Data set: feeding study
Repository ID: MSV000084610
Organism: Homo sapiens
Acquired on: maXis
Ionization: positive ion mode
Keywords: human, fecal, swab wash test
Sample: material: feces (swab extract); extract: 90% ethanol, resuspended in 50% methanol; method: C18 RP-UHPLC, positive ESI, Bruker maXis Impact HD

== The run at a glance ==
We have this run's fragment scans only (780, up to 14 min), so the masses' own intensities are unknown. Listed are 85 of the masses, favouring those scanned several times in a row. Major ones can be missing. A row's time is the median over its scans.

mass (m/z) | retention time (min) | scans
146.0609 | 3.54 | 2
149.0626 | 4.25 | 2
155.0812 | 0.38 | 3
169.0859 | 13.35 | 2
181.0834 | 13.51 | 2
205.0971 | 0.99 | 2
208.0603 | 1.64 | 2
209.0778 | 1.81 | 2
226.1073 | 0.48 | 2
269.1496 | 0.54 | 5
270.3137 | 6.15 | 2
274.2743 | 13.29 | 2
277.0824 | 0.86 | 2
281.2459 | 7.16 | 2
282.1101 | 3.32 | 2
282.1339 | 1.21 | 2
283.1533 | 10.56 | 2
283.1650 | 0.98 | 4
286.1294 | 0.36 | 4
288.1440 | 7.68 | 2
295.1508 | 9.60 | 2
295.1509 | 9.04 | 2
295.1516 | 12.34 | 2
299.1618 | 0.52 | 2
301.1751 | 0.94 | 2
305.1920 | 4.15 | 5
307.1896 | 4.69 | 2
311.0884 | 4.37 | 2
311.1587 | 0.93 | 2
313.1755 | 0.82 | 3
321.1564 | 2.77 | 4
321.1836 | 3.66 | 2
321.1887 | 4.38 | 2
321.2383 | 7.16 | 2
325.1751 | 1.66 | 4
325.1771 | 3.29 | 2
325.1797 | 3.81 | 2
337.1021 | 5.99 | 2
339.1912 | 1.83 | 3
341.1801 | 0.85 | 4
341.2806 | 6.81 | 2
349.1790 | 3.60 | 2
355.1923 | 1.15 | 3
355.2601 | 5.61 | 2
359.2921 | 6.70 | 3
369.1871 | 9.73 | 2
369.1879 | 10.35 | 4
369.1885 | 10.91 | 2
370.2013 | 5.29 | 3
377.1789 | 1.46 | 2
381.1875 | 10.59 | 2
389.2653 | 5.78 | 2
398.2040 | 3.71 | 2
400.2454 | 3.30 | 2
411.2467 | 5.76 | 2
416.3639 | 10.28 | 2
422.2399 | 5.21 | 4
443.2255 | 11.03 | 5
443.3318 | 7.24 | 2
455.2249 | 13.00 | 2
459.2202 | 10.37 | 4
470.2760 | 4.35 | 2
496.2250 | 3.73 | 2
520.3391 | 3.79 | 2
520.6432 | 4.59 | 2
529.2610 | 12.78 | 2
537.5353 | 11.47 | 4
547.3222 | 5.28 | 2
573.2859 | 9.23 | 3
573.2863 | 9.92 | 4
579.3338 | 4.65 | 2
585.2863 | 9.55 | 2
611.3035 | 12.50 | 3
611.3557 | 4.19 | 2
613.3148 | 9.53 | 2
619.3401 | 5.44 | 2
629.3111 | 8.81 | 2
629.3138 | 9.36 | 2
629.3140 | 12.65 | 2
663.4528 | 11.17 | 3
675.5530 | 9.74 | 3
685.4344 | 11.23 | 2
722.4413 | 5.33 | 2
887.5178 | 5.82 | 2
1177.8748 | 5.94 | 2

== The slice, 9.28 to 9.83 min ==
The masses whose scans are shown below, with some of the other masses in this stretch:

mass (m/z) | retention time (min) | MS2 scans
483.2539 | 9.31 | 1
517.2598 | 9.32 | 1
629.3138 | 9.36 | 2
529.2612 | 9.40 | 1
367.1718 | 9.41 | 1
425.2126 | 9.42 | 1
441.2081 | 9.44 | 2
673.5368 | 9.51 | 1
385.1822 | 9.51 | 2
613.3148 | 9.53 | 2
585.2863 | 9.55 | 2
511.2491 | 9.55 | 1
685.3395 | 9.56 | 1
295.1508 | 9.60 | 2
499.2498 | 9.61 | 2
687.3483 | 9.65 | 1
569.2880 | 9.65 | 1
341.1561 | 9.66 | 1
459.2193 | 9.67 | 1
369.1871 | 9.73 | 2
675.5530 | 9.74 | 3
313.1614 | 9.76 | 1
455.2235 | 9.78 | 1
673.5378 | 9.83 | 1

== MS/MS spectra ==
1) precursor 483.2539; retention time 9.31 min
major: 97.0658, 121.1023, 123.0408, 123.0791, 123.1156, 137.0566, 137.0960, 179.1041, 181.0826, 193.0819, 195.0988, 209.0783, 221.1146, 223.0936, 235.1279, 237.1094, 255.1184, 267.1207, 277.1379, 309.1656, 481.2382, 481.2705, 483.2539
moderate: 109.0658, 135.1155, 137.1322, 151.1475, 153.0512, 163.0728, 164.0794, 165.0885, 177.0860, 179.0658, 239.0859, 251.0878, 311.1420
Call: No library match. Formula: undetermined. Low-mass fragments fit 151.1475 C11H19+, 137.1322 C10H17+, 109.0658 C7H9O+, 97.0658 C6H9O+.

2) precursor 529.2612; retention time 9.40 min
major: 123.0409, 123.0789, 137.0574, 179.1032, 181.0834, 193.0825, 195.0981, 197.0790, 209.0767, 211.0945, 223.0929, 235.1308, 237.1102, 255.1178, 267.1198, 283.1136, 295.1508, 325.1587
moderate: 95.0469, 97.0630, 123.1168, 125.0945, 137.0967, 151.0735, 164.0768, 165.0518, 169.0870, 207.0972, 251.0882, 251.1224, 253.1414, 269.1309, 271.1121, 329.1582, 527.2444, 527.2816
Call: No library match. Formula: undetermined. Low-mass fragments fit 137.0967 C9H13O+, 123.1168 C9H15+.

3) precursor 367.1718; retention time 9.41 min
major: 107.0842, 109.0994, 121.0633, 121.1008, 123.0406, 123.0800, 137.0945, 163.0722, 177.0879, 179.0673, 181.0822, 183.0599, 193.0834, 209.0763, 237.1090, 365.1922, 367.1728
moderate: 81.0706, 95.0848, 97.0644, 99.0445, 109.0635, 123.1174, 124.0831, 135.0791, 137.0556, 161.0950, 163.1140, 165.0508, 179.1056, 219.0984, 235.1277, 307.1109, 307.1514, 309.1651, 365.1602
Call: Best ion formula, uncertain: C17H28NaO7+. The call may need more than this one scan. (p = 0.66).
Peaks: m/z 81.0706 C6H9+; m/z 95.0848 C7H11+; m/z 97.0644 C6H9O+; m/z 99.0445 C5H7O2+; m/z 109.0635 C7H9O+; m/z 121.1008 C9H13+; m/z 123.1174 C9H15+; m/z 135.0791 C9H11O+; m/z 161.0950 C11H13O+; m/z 163.0722 C8H12NaO2+; m/z 165.0508 C7H10NaO3+; m/z 179.1056 C11H15O2+ (C6H13NaO5 lost); m/z 181.0822 C8H14NaO3+ (C9H14O4 lost); m/z 183.0599 C7H12NaO4+ (C10H16O3 lost); m/z 209.0763 C9H14NaO4+ (C8H14O3 lost); m/z 219.0984 C11H16NaO3+ (C6H12O4 lost); m/z 235.1277 C12H20NaO3+ (C5H8O4 lost); m/z 307.1109 C14H20NaO6+ (C3H8O lost); m/z 367.1728 C17H28NaO7+ precursor

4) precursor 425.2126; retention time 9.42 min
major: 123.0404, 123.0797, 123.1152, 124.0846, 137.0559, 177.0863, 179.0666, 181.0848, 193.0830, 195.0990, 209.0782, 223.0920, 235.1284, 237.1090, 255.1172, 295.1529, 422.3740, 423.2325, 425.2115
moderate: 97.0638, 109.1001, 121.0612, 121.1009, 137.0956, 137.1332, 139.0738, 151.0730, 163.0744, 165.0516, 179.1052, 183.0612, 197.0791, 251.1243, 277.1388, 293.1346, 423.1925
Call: Likely formula C20H34O8 ([M+Na]+, ion C20H34NaO8+). This scan alone may not settle the call. (p = 0.80).
Peaks: m/z 97.0638 C6H9O+; m/z 109.1001 C8H13+; m/z 121.0612 C6H10NaO+; m/z 121.1009 C9H13+; m/z 137.0956 C9H13O+; m/z 137.1332 C10H17+; m/z 139.0738 C8H11O2+; m/z 163.0744 C10H11O2+; m/z 177.0863 C9H14NaO2+; m/z 179.0666 C8H12NaO3+; m/z 179.1052 C11H15O2+; m/z 181.0848 C10H13O3+; m/z 183.0612 C7H12NaO4+; m/z 223.0920 C10H16NaO4+; m/z 235.1284 C12H20NaO3+ (C8H14O5 lost); m/z 255.1172 C11H20NaO5+ (C9H14O3 lost); m/z 277.1388 C14H22NaO4+ (C6H12O4 lost); m/z 293.1346 C14H22NaO5+ (C6H12O3 lost); m/z 295.1529 C16H23O5+; m/z 425.2115 C20H34NaO8+ precursor

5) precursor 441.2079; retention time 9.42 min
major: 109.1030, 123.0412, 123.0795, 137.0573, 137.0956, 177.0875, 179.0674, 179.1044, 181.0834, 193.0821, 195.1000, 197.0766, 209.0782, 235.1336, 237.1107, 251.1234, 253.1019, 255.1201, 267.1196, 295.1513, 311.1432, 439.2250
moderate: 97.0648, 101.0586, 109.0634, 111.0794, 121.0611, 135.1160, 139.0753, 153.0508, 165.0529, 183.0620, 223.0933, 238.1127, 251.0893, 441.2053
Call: Best ion formula, uncertain: C20H34NaO9+. This scan alone may not settle the call. (p = 0.74).
Peaks: m/z 97.0648 C6H9O+; m/z 101.0586 C5H9O2+; m/z 111.0794 C7H11O+; m/z 121.0611 C6H10NaO+; m/z 135.1160 C10H15+; m/z 137.0956 C9H13O+; m/z 139.0753 C8H11O2+; m/z 153.0508 C6H10NaO3+; m/z 177.0875 C9H14NaO2+; m/z 193.0821 C9H14NaO3+; m/z 197.0766 C8H14NaO4+; m/z 235.1336 C14H19O3+; m/z 251.0893 C11H16NaO5+ (C9H18O4 lost); m/z 253.1019 C11H18NaO5+ (C9H16O4 lost); m/z 441.2053 C20H34NaO9+ precursor

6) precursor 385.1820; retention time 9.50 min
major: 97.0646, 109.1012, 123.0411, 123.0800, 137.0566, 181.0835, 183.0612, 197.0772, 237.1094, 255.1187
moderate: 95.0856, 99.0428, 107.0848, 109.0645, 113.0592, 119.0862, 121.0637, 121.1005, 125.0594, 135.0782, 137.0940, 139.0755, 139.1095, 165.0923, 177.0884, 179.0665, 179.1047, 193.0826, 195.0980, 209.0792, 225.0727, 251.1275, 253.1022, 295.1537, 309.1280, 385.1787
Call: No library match. Candidate ion formulas, none certain: C17H30NaO8+ 0.13. Low-mass fragments fit 109.1012 C8H13+, 95.0856 C7H11+.

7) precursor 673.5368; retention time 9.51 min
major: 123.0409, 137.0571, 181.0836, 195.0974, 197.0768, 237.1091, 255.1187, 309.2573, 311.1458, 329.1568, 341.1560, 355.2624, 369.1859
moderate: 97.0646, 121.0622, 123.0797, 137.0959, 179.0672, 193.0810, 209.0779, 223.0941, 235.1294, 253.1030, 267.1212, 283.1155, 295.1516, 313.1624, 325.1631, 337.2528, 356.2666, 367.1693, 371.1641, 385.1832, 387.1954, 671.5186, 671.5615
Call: Likely formula C42H72O6 ([M+H]+, ion C42H73O6+). (p = 0.84). Class: Steroids and steroid derivatives. This scan alone may not settle the call.
Peaks: m/z 97.0646 C6H9O+; m/z 121.0622 C8H9O+; m/z 137.0959 C9H13O+; m/z 179.0672 C10H11O3+; m/z 181.0836 C10H13O3+; m/z 209.0779 C11H13O4+; m/z 223.0941 C12H15O4+; m/z 235.1294 C14H19O3+; m/z 237.1091 C13H17O4+; m/z 253.1030 C13H17O5+; m/z 255.1187 C13H19O5+; m/z 267.1212 C14H19O5+; m/z 283.1155 C14H19O6+; m/z 295.1516 C16H23O5+; m/z 309.2573 C23H33+; m/z 311.1458 C16H23O6+; m/z 313.1624 C16H25O6+; m/z 325.1631 C17H25O6+; m/z 355.2624 C24H35O2+
Ranked candidates for C42H72O6 [M+H]+: CCCCCCC(O)CCCCCCCCCCC(=O)OC1CCC2(C)C(CCC3C2CC(=O)C2(C)C(C(C)CCC(=O)O)CCC32)C1 (in silico): 0.07; CCCCCCCCC=CCCCCCCCC(=O)OC1CCC2(C)C(C1)CC(O)C1C2CC(O)C2(C)C(C(C)CCC(=O)O)CCC12: 0.06; none of these: 0.87

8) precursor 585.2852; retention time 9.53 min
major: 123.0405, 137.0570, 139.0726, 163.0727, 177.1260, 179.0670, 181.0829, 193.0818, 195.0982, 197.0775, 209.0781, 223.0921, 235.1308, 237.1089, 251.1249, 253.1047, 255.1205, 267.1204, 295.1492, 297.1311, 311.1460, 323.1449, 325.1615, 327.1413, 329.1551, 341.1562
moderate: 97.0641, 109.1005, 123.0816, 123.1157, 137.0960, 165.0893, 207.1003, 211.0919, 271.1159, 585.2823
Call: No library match. Candidate ion formulas, none certain: C27H46NaO12+ 0.11.

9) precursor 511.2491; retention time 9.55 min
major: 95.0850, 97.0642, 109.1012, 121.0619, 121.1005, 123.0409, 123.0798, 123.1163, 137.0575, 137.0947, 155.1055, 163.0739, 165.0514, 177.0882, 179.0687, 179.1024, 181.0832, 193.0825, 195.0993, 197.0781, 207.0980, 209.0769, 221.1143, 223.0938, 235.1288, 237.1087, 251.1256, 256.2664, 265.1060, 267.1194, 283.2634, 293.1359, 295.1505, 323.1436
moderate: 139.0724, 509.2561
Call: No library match. Candidate ion formulas, none certain: C24H40NaO10+ 0.11. Low-mass fragments fit 123.1163 C9H15+, 109.1012 C8H13+.

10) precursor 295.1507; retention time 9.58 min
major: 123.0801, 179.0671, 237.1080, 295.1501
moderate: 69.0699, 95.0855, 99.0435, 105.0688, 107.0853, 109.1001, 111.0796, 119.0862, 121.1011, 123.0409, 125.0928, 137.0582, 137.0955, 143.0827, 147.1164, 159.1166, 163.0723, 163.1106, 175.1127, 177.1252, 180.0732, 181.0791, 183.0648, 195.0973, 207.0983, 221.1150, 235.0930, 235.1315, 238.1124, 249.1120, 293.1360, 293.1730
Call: Best ion formula, uncertain: C16H23O5+. The call may need more than this one scan. (p = 0.72).
Peaks: m/z 69.0699 C5H9+; m/z 95.0855 C7H11+; m/z 99.0435 C5H7O2+ (C11H16O3 lost); m/z 105.0688 C8H9+ (C8H14O5 lost); m/z 107.0853 C8H11+ (C8H12O5 lost); m/z 109.1001 C8H13+ (C8H10O5 lost); m/z 111.0796 C7H11O+ (C9H12O4 lost); m/z 119.0862 C9H11+ (C7H12O5 lost); m/z 121.1011 C9H13+ (C7H10O5 lost); m/z 137.0955 C9H13O+ (C7H10O4 lost); m/z 143.0827 C11H11+ (C5H12O5 lost); m/z 147.1164 C11H15+ (C5H8O5 lost); m/z 159.1166 C12H15+ (C4H8O5 lost); m/z 163.0723 C10H11O2+ (C6H12O3 lost); m/z 163.1106 C11H15O+ (C5H8O4 lost); m/z 177.1252 C12H17O+ (C4H6O4 lost); m/z 179.0671 C10H11O3+ (C6H12O2 lost); m/z 183.0648 C9H11O4+ (C7H12O lost); m/z 207.0983 C12H15O3+ (C4H8O2 lost); m/z 221.1150 C13H17O3+ (C3H6O2 lost); m/z 235.0930 C13H15O4+ (C3H8O lost); m/z 235.1315 C14H19O3+ (C2H4O2 lost); m/z 237.1080 C13H17O4+ (C3H6O lost); m/z 249.1120 C14H17O4+ (C2H6O lost); m/z 295.1501 C16H23O5+ precursor

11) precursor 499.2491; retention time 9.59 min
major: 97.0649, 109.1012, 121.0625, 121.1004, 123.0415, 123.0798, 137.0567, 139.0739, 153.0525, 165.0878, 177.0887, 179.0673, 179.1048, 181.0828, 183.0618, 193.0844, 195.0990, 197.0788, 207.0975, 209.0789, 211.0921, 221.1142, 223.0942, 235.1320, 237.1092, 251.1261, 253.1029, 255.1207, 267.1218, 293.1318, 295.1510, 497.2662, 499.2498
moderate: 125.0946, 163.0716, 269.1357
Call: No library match. Candidate ion formulas, none certain: C23H40NaO10+ 0.12. Low-mass fragments fit 109.1012 C8H13+.

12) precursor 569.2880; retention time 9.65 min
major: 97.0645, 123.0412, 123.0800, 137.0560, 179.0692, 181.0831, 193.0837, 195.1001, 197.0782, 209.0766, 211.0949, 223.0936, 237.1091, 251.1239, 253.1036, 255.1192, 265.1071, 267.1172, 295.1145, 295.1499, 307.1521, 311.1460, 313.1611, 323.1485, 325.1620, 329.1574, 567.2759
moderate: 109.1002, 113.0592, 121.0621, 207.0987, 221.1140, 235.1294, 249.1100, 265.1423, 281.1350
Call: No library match. Candidate ion formulas, none certain: C27H46NaO11+ 0.12.

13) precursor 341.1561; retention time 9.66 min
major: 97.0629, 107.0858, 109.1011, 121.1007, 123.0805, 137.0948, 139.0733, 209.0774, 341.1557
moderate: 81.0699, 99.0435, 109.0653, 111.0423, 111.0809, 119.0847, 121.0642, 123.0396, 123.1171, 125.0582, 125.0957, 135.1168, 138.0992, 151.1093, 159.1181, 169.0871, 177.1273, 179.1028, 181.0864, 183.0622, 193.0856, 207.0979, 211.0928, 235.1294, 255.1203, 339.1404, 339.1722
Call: Best ion formula, uncertain: C17H25O7+. This scan alone may not settle the call. (p = 0.67).
Peaks: m/z 81.0699 C6H9+; m/z 97.0629 C6H9O+; m/z 99.0435 C5H7O2+; m/z 107.0858 C8H11+; m/z 109.0653 C7H9O+; m/z 109.1011 C8H13+; m/z 111.0423 C6H7O2+; m/z 111.0809 C7H11O+; m/z 119.0847 C9H11+; m/z 121.0642 C8H9O+; m/z 121.1007 C9H13+; m/z 123.1171 C9H15+; m/z 125.0582 C7H9O2+; m/z 125.0957 C8H13O+; m/z 135.1168 C10H15+; m/z 137.0948 C9H13O+; m/z 139.0733 C8H11O2+; m/z 151.1093 C10H15O+ (C7H10O6 lost); m/z 177.1273 C12H17O+ (C5H8O6 lost); m/z 181.0864 C10H13O3+ (C7H12O4 lost); m/z 183.0622 C9H11O4+ (C8H14O3 lost); m/z 193.0856 C11H13O3+ (C6H12O4 lost); m/z 207.0979 C12H15O3+ (C5H10O4 lost); m/z 209.0774 C11H13O4+ (C6H12O3 lost); m/z 211.0928 C11H15O4+ (C6H10O3 lost); m/z 235.1294 C14H19O3+ (C3H6O4 lost); m/z 255.1203 C13H19O5+ (C4H6O2 lost); m/z 341.1557 C17H25O7+ precursor

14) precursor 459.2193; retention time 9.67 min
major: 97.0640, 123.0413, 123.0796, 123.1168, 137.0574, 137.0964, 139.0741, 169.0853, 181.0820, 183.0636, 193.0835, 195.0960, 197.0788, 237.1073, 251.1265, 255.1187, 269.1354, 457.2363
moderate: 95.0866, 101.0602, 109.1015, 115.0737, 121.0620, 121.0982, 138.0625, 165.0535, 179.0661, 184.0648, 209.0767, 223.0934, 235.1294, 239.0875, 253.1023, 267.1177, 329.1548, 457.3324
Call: Reads as magnesium adduct ion (MgC16H38N3O8Cl+). (p = 0.57)

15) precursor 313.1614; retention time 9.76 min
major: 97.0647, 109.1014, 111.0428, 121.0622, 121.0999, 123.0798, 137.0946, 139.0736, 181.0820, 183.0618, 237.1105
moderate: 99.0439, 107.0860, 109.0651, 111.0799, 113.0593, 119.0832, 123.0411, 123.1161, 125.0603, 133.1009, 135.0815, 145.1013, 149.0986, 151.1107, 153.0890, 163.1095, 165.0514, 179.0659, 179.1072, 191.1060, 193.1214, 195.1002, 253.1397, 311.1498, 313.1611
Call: Best ion formula, uncertain: C16H25O6+. The call may need more than this one scan. (p = 0.53).
Peaks: m/z 97.0647 C6H9O+; m/z 99.0439 C5H7O2+; m/z 107.0860 C8H11+; m/z 109.0651 C7H9O+; m/z 109.1014 C8H13+; m/z 111.0428 C6H7O2+; m/z 111.0799 C7H11O+; m/z 113.0593 C6H9O2+; m/z 119.0832 C9H11+ (C7H14O6 lost); m/z 121.0622 C8H9O+ (C8H16O5 lost); m/z 121.0999 C9H13+ (C7H12O6 lost); m/z 123.1161 C9H15+ (C7H10O6 lost); m/z 125.0603 C7H9O2+ (C9H16O4 lost); m/z 133.1009 C10H13+ (C6H12O6 lost); m/z 137.0946 C9H13O+ (C7H12O5 lost); m/z 139.0736 C8H11O2+ (C8H14O4 lost); m/z 145.1013 C11H13+ (C5H12O6 lost); m/z 151.1107 C10H15O+ (C6H10O5 lost); m/z 153.0890 C9H13O2+ (C7H12O4 lost); m/z 163.1095 C11H15O+ (C5H10O5 lost); m/z 179.1072 C11H15O2+ (C5H10O4 lost); m/z 183.0618 C9H11O4+ (C7H14O2 lost); m/z 191.1060 C12H15O2+ (C4H10O4 lost); m/z 193.1214 C12H17O2+ (C4H8O4 lost); m/z 195.1002 C11H15O3+ (C5H10O3 lost); m/z 237.1105 C13H17O4+ (C3H8O2 lost); m/z 253.1397 C14H21O4+ (C2H4O2 lost); m/z 313.1611 C16H25O6+ precursor

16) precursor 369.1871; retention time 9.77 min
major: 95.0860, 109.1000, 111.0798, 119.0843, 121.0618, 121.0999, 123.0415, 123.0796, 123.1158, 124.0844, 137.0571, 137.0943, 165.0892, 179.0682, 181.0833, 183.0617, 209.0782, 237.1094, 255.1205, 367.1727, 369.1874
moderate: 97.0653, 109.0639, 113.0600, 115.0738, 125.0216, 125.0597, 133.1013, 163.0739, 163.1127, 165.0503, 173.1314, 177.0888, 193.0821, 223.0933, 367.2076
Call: Likely formula C17H30O7 ([M+Na]+, ion C17H30NaO7+). This scan alone may not settle the call. (p = 0.80).
Peaks: m/z 95.0860 C7H11+; m/z 97.0653 C6H9O+; m/z 109.0639 C7H9O+; m/z 109.1000 C8H13+; m/z 111.0798 C7H11O+; m/z 113.0600 C6H9O2+; m/z 115.0738 C6H11O2+; m/z 119.0843 C9H11+; m/z 121.0618 C6H10NaO+; m/z 121.0999 C9H13+; m/z 123.1158 C9H15+; m/z 125.0597 C7H9O2+; m/z 133.1013 C10H13+; m/z 163.0739 C10H11O2+; m/z 165.0503 C7H10NaO3+; m/z 173.1314 C13H17+; m/z 193.0821 C9H14NaO3+ (C8H16O4 lost); m/z 209.0782 C9H14NaO4+ (C8H16O3 lost); m/z 223.0933 C10H16NaO4+ (C7H14O3 lost); m/z 237.1094 C11H18NaO4+ (C6H12O3 lost); m/z 369.1874 C17H30NaO7+ precursor

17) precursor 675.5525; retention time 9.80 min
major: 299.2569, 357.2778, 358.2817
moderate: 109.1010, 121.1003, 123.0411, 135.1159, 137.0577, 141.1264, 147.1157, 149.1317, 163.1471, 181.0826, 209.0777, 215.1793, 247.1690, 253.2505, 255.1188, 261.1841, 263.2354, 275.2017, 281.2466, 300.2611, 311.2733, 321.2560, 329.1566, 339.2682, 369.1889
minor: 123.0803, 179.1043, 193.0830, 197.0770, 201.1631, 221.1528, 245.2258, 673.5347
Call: Likely formula C42H74O6 ([M+H]+, ion C42H75O6+). (p = 0.83). Class: Steroids and steroid derivatives. This scan alone may not settle the call.
Peaks: m/z 109.1010 C8H13+; m/z 121.1003 C9H13+; m/z 135.1159 C10H15+; m/z 141.1264 C9H17O+; m/z 147.1157 C11H15+; m/z 149.1317 C11H17+; m/z 163.1471 C12H19+; m/z 179.1043 C11H15O2+; m/z 181.0826 C10H13O3+; m/z 193.0830 C11H13O3+; m/z 201.1631 C15H21+; m/z 209.0777 C11H13O4+; m/z 215.1793 C16H23+; m/z 221.1528 C14H21O2+; m/z 245.2258 C18H29+; m/z 247.1690 C16H23O2+; m/z 253.2505 C17H33O+; m/z 255.1188 C13H19O5+; m/z 261.1841 C17H25O2+; m/z 263.2354 C18H31O+; m/z 275.2017 C18H27O2+; m/z 281.2466 C18H33O2+; m/z 299.2569 C18H35O3+; m/z 311.2733 C23H35+; m/z 321.2560 C24H33+; m/z 339.2682 C24H35O+; m/z 357.2778 C24H37O2+
Ranked candidates for C42H74O6 [M+H]+: CCCCCCC(O)CCCCCCCCCCC(=O)OC1CCC2(C)C(CCC3C2CC(O)C2(C)C(C(C)CCC(=O)O)CCC32)C1 (in silico): 0.07; CCCCCCC(O)CCCCCCCCCCC(=O)OC1CCC2(C)C(C1)CC(O)C1C2CCC2(C)C(C(C)CCC(=O)O)CCC12 (in silico): 0.05; none of these: 0.88

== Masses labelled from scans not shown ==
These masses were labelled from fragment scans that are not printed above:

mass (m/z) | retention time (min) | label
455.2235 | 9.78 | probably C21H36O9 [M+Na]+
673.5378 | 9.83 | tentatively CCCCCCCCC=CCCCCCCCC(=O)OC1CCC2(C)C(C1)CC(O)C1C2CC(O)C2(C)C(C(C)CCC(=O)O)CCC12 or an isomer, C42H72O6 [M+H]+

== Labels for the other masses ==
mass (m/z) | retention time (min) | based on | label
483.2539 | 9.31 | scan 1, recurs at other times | unassigned (perhaps background, or a peak's tail)
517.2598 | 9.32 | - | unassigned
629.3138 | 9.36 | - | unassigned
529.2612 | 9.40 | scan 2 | unassigned
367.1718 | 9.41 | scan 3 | tentatively C17H28NaO7+
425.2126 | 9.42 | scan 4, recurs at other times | probably C20H34O8 [M+Na]+ (perhaps background, or a peak's tail)
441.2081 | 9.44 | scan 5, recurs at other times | tentatively C20H34NaO9+ (perhaps background, or a peak's tail)
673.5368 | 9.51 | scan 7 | probably C42H72O6 [M+H]+
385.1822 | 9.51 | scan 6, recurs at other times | unassigned (perhaps background, or a peak's tail)
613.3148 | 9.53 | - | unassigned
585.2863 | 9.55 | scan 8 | unassigned
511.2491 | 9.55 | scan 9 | unassigned
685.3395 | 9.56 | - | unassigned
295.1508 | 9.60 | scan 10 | tentatively C16H23O5+
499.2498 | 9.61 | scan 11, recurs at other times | unassigned (perhaps background, or a peak's tail)
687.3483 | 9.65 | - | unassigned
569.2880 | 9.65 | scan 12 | unassigned
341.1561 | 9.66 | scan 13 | tentatively C17H25O7+
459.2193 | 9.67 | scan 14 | probably a magnesium adduct ion
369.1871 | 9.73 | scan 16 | probably C17H30O7 [M+Na]+
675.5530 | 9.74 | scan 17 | probably C42H74O6 [M+H]+
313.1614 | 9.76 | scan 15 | tentatively C16H25O6+